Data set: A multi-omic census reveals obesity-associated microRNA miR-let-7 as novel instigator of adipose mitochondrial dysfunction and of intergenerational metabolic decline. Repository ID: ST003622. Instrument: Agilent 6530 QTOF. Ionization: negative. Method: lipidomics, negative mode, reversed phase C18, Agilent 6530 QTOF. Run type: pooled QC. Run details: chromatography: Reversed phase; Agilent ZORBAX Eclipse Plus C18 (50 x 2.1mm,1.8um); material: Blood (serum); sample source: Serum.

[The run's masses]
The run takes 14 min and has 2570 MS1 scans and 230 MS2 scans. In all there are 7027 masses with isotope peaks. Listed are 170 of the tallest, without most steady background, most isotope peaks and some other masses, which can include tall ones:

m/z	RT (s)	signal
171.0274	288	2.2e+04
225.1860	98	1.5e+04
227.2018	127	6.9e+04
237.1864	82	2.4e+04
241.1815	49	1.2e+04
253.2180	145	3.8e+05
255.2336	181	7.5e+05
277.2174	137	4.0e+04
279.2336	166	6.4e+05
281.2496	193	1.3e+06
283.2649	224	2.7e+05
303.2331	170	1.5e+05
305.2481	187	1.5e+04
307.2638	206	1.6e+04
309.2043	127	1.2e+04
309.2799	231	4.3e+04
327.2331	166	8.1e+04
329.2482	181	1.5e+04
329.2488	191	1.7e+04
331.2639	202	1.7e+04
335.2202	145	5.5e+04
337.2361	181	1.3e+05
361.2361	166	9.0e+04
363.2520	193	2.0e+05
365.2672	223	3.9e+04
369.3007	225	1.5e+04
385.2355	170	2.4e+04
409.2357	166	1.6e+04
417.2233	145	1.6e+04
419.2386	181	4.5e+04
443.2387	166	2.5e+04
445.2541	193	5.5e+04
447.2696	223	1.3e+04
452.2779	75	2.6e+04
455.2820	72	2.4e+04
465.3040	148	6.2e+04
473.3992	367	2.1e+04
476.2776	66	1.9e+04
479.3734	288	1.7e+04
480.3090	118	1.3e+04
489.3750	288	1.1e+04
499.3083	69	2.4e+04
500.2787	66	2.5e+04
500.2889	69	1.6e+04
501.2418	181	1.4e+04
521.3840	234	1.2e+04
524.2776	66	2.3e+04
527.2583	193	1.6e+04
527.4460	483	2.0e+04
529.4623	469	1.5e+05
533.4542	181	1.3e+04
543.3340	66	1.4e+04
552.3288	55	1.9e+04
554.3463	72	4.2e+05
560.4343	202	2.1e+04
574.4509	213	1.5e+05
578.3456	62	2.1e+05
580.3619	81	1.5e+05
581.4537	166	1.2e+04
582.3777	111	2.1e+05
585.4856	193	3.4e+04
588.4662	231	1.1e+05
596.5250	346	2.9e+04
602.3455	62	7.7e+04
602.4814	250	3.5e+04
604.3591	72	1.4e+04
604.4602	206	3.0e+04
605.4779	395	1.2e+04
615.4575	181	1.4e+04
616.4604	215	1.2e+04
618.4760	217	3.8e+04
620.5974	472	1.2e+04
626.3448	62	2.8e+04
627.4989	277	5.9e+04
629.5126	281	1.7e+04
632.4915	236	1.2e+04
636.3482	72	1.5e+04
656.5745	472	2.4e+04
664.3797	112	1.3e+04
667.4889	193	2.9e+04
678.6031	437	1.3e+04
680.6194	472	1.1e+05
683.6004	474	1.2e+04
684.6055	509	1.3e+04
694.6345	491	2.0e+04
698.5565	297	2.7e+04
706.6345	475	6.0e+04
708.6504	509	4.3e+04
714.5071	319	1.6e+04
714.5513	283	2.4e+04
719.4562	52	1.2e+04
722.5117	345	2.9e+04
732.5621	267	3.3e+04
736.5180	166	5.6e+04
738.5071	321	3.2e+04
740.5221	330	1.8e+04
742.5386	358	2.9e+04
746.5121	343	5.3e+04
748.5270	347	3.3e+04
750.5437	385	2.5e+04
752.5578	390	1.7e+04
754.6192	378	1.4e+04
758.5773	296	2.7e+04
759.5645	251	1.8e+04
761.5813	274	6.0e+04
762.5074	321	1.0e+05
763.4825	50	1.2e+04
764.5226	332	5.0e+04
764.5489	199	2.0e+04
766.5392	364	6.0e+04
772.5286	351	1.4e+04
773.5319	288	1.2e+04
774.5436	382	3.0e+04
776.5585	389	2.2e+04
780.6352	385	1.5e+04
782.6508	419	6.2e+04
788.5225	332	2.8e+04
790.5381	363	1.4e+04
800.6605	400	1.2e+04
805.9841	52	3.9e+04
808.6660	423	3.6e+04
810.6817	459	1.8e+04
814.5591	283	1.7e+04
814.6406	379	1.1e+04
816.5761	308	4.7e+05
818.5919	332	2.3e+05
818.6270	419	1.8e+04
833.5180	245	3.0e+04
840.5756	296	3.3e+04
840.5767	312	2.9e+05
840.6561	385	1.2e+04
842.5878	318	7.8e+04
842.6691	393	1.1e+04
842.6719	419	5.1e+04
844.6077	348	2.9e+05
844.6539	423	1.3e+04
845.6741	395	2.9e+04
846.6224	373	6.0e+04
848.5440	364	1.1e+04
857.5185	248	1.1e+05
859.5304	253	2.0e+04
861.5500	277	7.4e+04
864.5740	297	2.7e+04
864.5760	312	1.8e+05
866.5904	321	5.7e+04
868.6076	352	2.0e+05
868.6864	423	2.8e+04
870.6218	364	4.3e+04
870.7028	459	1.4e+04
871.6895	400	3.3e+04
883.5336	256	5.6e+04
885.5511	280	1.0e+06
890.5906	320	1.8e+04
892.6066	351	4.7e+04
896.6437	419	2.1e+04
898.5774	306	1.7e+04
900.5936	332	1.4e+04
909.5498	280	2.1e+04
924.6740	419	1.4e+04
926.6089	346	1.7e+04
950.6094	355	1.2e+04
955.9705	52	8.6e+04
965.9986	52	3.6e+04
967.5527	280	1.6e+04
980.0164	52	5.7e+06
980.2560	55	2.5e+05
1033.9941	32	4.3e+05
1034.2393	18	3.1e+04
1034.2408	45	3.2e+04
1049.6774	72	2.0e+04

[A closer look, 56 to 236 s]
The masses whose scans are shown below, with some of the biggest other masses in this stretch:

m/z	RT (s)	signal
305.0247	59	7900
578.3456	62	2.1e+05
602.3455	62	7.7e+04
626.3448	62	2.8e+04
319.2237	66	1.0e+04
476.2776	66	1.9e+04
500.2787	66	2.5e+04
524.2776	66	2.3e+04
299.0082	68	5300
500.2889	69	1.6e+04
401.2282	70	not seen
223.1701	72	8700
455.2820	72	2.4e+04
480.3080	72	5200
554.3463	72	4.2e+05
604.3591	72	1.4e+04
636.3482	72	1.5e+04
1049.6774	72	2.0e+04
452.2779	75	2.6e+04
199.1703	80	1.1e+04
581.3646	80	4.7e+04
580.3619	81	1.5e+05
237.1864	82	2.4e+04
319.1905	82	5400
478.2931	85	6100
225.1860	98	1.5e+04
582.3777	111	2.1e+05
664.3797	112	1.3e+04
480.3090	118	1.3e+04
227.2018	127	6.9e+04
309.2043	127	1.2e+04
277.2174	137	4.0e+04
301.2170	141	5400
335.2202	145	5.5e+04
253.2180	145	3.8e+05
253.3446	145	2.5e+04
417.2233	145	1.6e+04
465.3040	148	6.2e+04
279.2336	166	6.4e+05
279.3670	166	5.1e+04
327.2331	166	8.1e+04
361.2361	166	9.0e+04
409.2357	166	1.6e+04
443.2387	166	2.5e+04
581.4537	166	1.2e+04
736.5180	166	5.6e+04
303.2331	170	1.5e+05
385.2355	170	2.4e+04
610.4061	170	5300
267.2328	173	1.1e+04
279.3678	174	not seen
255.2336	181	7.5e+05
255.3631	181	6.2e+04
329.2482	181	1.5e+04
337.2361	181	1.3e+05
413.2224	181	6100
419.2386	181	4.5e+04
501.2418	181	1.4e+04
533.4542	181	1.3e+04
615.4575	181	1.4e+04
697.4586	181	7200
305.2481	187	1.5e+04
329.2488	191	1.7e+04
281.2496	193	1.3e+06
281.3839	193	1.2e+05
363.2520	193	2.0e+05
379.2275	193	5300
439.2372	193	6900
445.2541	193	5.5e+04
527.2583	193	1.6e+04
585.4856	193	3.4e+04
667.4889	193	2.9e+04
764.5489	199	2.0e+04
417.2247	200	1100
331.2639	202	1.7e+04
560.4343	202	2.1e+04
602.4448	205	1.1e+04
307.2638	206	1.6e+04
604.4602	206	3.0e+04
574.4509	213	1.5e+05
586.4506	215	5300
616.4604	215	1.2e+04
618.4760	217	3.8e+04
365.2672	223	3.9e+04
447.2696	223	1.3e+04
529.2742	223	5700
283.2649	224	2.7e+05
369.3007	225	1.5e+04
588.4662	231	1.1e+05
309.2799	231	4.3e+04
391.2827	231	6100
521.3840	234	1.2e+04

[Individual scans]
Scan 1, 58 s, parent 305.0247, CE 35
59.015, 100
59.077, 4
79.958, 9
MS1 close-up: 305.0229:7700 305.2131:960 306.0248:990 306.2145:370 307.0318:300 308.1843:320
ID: Likely salt cluster ion: C8H12O8Na3-.

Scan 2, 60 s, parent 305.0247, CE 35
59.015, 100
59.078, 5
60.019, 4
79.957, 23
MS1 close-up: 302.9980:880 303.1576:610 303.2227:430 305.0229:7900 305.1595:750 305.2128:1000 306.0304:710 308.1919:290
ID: Likely salt cluster ion: C8H12O8Na3-.

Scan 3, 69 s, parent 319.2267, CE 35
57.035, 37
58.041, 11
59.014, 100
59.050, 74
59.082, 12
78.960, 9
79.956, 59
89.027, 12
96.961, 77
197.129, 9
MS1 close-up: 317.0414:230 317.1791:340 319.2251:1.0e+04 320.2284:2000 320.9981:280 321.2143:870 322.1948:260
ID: C20H31O3-; most likely C20H32O3 as [M-H]-. No structure assigned.
Peak assignments: 59.050 C3H7O-; 59.014 C2H3O2-; 57.035 C3H5O-

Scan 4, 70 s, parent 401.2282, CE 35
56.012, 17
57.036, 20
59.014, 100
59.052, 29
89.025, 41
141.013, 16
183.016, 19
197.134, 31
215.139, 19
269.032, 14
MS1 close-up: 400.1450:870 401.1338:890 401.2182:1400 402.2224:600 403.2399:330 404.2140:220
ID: Fragments with one fitting formula: 59.014 C2H3O2-, 57.036 C3H5O-.

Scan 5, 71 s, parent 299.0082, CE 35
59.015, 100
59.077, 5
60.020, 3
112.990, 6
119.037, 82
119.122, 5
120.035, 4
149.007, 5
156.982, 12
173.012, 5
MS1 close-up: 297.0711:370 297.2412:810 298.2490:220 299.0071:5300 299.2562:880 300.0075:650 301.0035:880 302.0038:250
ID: Fragments with one fitting formula: 59.015 C2H3O2-. Formula candidates: C9H7N4O6S- 0.22.

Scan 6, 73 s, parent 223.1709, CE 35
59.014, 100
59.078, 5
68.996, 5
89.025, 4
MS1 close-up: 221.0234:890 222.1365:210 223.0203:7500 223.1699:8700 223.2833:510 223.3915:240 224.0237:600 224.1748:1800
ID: A weak lead: FA 14:2, C14H24O2, [M-H]-.
Peak assignments: 59.014 C2H3O2-

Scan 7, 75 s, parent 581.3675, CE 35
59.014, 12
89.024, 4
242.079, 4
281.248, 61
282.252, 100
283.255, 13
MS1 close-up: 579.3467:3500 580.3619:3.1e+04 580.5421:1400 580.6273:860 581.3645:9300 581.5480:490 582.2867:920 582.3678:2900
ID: The ion is C28H55NO9P-. What was isolated is the M+1 isotope of that ion.

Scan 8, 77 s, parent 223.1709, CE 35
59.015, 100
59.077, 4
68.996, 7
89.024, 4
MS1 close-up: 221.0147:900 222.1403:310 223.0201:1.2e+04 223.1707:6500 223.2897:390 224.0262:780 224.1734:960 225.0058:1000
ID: A weak lead: FA 14:2, C14H24O2, [M-H]-. A better scan would help confirm this. The spectrum may be mixed.
Peak assignments: 59.015 C2H3O2-

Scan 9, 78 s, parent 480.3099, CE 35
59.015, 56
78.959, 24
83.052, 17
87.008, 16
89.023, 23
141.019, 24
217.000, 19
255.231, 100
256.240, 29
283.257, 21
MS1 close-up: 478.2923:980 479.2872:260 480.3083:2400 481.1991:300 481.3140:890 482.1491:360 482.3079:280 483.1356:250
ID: Best ion formula, uncertain: C23H47NO7P-.
Possible structures for C23H48NO7P [M-H]- (probability): CCCCCCCCCCCCCCCC(=O)OCC(O)COP(=O)(O)OCCN(C)C (0.39); none of these (0.61)
Peak assignments: 255.231 C16H31O2-; 89.023 C3H5O3-; 87.008 C3H3O3-; 83.052 C5H7O-; 78.959 O3P-; 59.015 C2H3O2-

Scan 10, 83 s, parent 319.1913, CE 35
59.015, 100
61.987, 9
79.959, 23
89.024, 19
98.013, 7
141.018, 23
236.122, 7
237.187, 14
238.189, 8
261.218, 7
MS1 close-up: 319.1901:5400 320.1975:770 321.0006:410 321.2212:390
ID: Fragments with one fitting formula: 89.024 C3H5O3-, 59.015 C2H3O2-. Commonly read as 89.024 (lactate), though other structures fit.

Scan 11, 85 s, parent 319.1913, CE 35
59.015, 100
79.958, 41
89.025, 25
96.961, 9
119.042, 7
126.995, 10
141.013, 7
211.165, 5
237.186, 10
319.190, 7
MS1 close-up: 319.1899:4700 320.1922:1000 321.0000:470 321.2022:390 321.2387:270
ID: Fragments with one fitting formula: 89.025 C3H5O3-, 59.015 C2H3O2-. Commonly read as 89.025 (lactate), though other structures fit.

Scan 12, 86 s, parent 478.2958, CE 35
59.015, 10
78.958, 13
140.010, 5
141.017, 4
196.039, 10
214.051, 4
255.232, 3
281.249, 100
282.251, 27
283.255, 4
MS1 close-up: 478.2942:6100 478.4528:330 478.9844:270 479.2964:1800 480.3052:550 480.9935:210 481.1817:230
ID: Lipid LPE 18:1 (C23H46NO7P, [M-H]-), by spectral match. The chain is known only by its carbons and double bonds. Compound class: lysophosphatidylethanolamine.
Peak assignments: 281.249 C18H33O2-; 78.958 O3P-

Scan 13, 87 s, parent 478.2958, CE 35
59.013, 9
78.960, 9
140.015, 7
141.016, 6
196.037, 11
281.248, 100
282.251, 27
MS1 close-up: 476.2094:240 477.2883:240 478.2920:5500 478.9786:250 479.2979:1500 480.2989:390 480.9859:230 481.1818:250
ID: Tentative: LPE 18:1 (C23H46NO7P, [M-H]-). (lysophosphatidylethanolamine).
Peak assignments: 281.248 C18H33O2-; 196.037 C5H11NO5P-; 78.960 O3P-

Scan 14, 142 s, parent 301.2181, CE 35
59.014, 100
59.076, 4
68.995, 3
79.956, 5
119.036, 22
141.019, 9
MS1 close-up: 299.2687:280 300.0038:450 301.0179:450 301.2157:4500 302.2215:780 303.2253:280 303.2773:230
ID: Fragments with one fitting formula: 59.014 C2H3O2-. Formula candidates: C20H29O2- 0.21.

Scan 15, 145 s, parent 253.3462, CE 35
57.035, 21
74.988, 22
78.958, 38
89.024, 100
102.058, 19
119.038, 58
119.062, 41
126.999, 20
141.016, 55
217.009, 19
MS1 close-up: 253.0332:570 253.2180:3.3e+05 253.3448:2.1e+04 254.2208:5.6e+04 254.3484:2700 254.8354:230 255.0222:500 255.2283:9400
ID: Unassigned. The spectrum may be mixed.

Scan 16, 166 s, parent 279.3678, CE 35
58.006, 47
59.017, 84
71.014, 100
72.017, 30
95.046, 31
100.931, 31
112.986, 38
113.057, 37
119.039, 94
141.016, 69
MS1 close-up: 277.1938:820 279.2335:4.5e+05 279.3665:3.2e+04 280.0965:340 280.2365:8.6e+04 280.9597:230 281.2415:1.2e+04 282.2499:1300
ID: Fragments with one fitting formula: 71.014 C3H3O2-. The spectrum may be mixed.

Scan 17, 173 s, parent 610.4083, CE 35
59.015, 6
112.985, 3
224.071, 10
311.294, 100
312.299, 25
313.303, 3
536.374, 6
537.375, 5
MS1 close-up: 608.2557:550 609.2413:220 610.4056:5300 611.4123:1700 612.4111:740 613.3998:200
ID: Probably LPC 20:0, C28H58NO7P, as [M+CH3COO]-.
Peak assignments: 536.374 C27H55NO7P- loss of C3H6O2; 311.294 C20H39O2-; 59.015 C2H3O2-

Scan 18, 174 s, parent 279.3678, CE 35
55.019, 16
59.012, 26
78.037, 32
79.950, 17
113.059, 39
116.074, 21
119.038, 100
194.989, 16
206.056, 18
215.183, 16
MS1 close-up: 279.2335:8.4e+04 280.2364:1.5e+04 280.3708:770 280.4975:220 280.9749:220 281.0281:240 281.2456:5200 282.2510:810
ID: Fragments with one fitting formula: 55.019 C3H3O-.

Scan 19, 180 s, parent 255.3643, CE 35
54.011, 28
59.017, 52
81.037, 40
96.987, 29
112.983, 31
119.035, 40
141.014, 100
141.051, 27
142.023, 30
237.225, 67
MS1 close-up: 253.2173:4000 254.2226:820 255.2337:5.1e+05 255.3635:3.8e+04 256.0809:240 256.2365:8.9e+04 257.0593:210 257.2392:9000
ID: No annotation. The spectrum may be mixed.

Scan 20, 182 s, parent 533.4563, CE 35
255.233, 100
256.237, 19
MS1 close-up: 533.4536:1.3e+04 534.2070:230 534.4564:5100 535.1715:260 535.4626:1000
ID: Best ion formula, uncertain: C34H61O4-.
Peak assignments: 255.233 C16H31O2-

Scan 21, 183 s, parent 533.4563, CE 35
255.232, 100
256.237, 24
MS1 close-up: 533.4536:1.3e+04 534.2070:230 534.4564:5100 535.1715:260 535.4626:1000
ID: Best ion formula, uncertain: C34H61O4-.
Peak assignments: 255.232 C16H31O2-

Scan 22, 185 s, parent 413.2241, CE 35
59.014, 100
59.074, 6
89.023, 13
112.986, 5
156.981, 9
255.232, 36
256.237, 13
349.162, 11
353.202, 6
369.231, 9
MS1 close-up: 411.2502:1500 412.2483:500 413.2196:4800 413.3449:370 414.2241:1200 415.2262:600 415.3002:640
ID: Fragments with one fitting formula: 89.023 C3H5O3-, 59.014 C2H3O2-.

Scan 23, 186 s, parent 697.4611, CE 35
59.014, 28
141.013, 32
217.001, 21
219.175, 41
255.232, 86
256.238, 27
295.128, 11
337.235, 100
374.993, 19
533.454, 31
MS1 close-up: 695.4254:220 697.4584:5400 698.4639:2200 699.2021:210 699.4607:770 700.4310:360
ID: Fragments with one fitting formula: 59.014 C2H3O2-.

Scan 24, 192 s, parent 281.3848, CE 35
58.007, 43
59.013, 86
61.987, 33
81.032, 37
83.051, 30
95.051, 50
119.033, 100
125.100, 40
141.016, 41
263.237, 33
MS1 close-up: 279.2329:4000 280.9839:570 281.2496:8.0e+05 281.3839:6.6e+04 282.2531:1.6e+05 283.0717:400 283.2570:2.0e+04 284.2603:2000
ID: Fragments with one fitting formula: 59.013 C2H3O2-. The spectrum may be mixed.

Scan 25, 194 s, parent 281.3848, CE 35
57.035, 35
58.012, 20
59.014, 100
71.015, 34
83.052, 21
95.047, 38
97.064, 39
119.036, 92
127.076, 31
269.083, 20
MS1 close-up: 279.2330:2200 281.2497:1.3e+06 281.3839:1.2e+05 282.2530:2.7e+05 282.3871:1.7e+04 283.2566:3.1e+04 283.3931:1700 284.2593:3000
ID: Fragments with one fitting formula: 71.015 C3H3O2-, 59.014 C2H3O2-, 57.035 C3H5O-. The spectrum may be mixed.

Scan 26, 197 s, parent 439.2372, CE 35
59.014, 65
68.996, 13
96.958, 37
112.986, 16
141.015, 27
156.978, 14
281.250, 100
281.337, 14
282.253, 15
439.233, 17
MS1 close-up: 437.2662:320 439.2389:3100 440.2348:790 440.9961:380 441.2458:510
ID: Fragments with one fitting formula: 59.014 C2H3O2-.

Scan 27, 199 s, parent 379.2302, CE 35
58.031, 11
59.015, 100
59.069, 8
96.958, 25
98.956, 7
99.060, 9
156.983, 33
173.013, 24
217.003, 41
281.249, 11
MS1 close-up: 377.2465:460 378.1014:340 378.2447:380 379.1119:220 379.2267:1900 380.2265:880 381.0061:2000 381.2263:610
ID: Fragments with one fitting formula: 59.015 C2H3O2-, 58.031 C2H4NO-.

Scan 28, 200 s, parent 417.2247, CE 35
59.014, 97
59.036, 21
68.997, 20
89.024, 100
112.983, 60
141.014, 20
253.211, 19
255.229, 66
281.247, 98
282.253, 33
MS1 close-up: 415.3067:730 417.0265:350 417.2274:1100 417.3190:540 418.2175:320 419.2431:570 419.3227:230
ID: Fragments with one fitting formula: 89.024 C3H5O3-, 59.014 C2H3O2-. Commonly read as 89.024 (lactate), though other structures fit.

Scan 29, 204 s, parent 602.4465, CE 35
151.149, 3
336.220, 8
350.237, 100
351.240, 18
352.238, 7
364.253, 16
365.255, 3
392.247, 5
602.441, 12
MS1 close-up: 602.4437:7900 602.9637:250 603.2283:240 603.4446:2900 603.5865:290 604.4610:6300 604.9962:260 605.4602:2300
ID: C33H64NO6S-; most likely C33H65NO6S as [M-H]-. No structure assigned. Class: Fatty Acyls.
Peak assignments: 602.441 C33H64NO6S- precursor; 392.247 C19H38NO5S-; 364.253 C18H38NO4S-; 350.237 C17H36NO4S-; 336.220 C16H34NO4S-

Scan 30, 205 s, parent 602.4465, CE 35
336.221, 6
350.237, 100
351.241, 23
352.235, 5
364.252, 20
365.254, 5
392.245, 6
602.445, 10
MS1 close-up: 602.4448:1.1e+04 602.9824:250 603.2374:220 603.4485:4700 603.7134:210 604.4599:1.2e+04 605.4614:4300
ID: C33H64NO6S-; most likely C33H65NO6S as [M-H]-. No structure assigned. Class: Fatty Acyls.
Peak assignments: 602.445 C33H64NO6S- precursor; 392.245 C19H38NO5S-; 364.252 C18H38NO4S-; 350.237 C17H36NO4S-; 336.221 C16H34NO4S-

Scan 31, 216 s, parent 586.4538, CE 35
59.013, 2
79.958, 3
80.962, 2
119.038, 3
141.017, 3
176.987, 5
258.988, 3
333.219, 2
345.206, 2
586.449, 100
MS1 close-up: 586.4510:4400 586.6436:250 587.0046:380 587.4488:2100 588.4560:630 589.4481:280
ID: Fragments with one fitting formula: 59.013 C2H3O2-.

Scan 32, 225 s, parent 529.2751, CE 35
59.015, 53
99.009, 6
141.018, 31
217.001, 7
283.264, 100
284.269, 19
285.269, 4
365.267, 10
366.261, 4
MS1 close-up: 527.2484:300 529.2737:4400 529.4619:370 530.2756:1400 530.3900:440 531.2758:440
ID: Fragments with one fitting formula: 99.009 C4H3O3-, 59.015 C2H3O2-.

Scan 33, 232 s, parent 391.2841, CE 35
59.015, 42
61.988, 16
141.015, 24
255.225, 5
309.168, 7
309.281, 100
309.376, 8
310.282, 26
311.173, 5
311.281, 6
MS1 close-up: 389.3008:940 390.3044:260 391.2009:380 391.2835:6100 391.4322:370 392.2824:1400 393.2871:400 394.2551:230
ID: Best ion formula, uncertain: C24H39O4-.
Peak assignments: 309.281 C20H37O2- loss of C4H2O2; 59.015 C2H3O2-

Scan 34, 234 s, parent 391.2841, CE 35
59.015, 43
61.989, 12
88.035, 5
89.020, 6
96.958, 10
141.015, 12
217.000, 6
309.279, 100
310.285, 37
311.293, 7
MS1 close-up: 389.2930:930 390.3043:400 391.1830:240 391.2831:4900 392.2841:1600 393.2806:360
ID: Best ion formula, uncertain: C22H40NaO4-. This ion alone may not settle the call.
Peak assignments: 311.293 C20H39O2- loss of C2HNaO2; 59.015 C2H3O2-

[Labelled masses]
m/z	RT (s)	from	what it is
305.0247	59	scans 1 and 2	probably a salt cluster ion
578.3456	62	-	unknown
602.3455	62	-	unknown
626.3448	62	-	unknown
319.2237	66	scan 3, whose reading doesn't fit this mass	unknown
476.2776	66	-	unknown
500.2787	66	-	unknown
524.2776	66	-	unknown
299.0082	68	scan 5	unknown
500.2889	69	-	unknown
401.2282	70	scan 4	unknown
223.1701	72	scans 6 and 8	tentatively FA 14:2, C14H24O2 [M-H]-
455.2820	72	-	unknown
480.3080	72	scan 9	tentatively C23H47NO7P-
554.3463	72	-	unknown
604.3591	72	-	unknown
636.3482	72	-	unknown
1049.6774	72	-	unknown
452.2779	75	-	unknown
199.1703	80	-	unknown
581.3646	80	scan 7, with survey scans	probably an isotope peak of 580.3619
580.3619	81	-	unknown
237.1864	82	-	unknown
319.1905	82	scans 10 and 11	unknown
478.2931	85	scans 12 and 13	putatively LPE 18:1, C23H46NO7P [M-H]-
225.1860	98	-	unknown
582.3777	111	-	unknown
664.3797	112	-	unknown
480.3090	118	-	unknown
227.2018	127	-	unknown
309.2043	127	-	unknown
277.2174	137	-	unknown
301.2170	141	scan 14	unknown
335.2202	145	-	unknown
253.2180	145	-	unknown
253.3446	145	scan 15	unknown
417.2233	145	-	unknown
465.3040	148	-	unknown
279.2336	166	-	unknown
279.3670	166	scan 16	unknown
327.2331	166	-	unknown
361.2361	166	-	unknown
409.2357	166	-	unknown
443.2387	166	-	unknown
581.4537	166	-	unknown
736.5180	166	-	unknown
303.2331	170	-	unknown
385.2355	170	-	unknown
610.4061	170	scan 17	likely LPC 20:0, C28H58NO7P [M+CH3COO]-
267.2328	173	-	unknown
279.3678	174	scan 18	unknown
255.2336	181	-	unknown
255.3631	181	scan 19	unknown
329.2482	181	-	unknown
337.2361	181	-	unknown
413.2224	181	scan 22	unknown
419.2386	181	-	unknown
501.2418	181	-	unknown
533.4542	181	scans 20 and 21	tentatively C34H61O4-
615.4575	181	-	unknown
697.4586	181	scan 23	unknown
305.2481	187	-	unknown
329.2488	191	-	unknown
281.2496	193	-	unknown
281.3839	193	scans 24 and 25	unknown
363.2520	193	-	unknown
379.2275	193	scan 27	unknown
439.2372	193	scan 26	unknown
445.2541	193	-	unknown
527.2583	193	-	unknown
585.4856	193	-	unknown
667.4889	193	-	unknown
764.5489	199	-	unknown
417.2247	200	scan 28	unknown
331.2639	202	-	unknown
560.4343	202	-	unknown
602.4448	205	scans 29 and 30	probably C33H65NO6S [M-H]-
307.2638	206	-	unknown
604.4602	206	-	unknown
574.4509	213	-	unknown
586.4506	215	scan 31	unknown
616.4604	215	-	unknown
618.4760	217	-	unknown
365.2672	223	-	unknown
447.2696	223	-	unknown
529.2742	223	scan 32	unknown
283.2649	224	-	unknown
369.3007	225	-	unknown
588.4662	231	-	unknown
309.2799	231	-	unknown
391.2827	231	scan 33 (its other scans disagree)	tentatively C24H39O4-
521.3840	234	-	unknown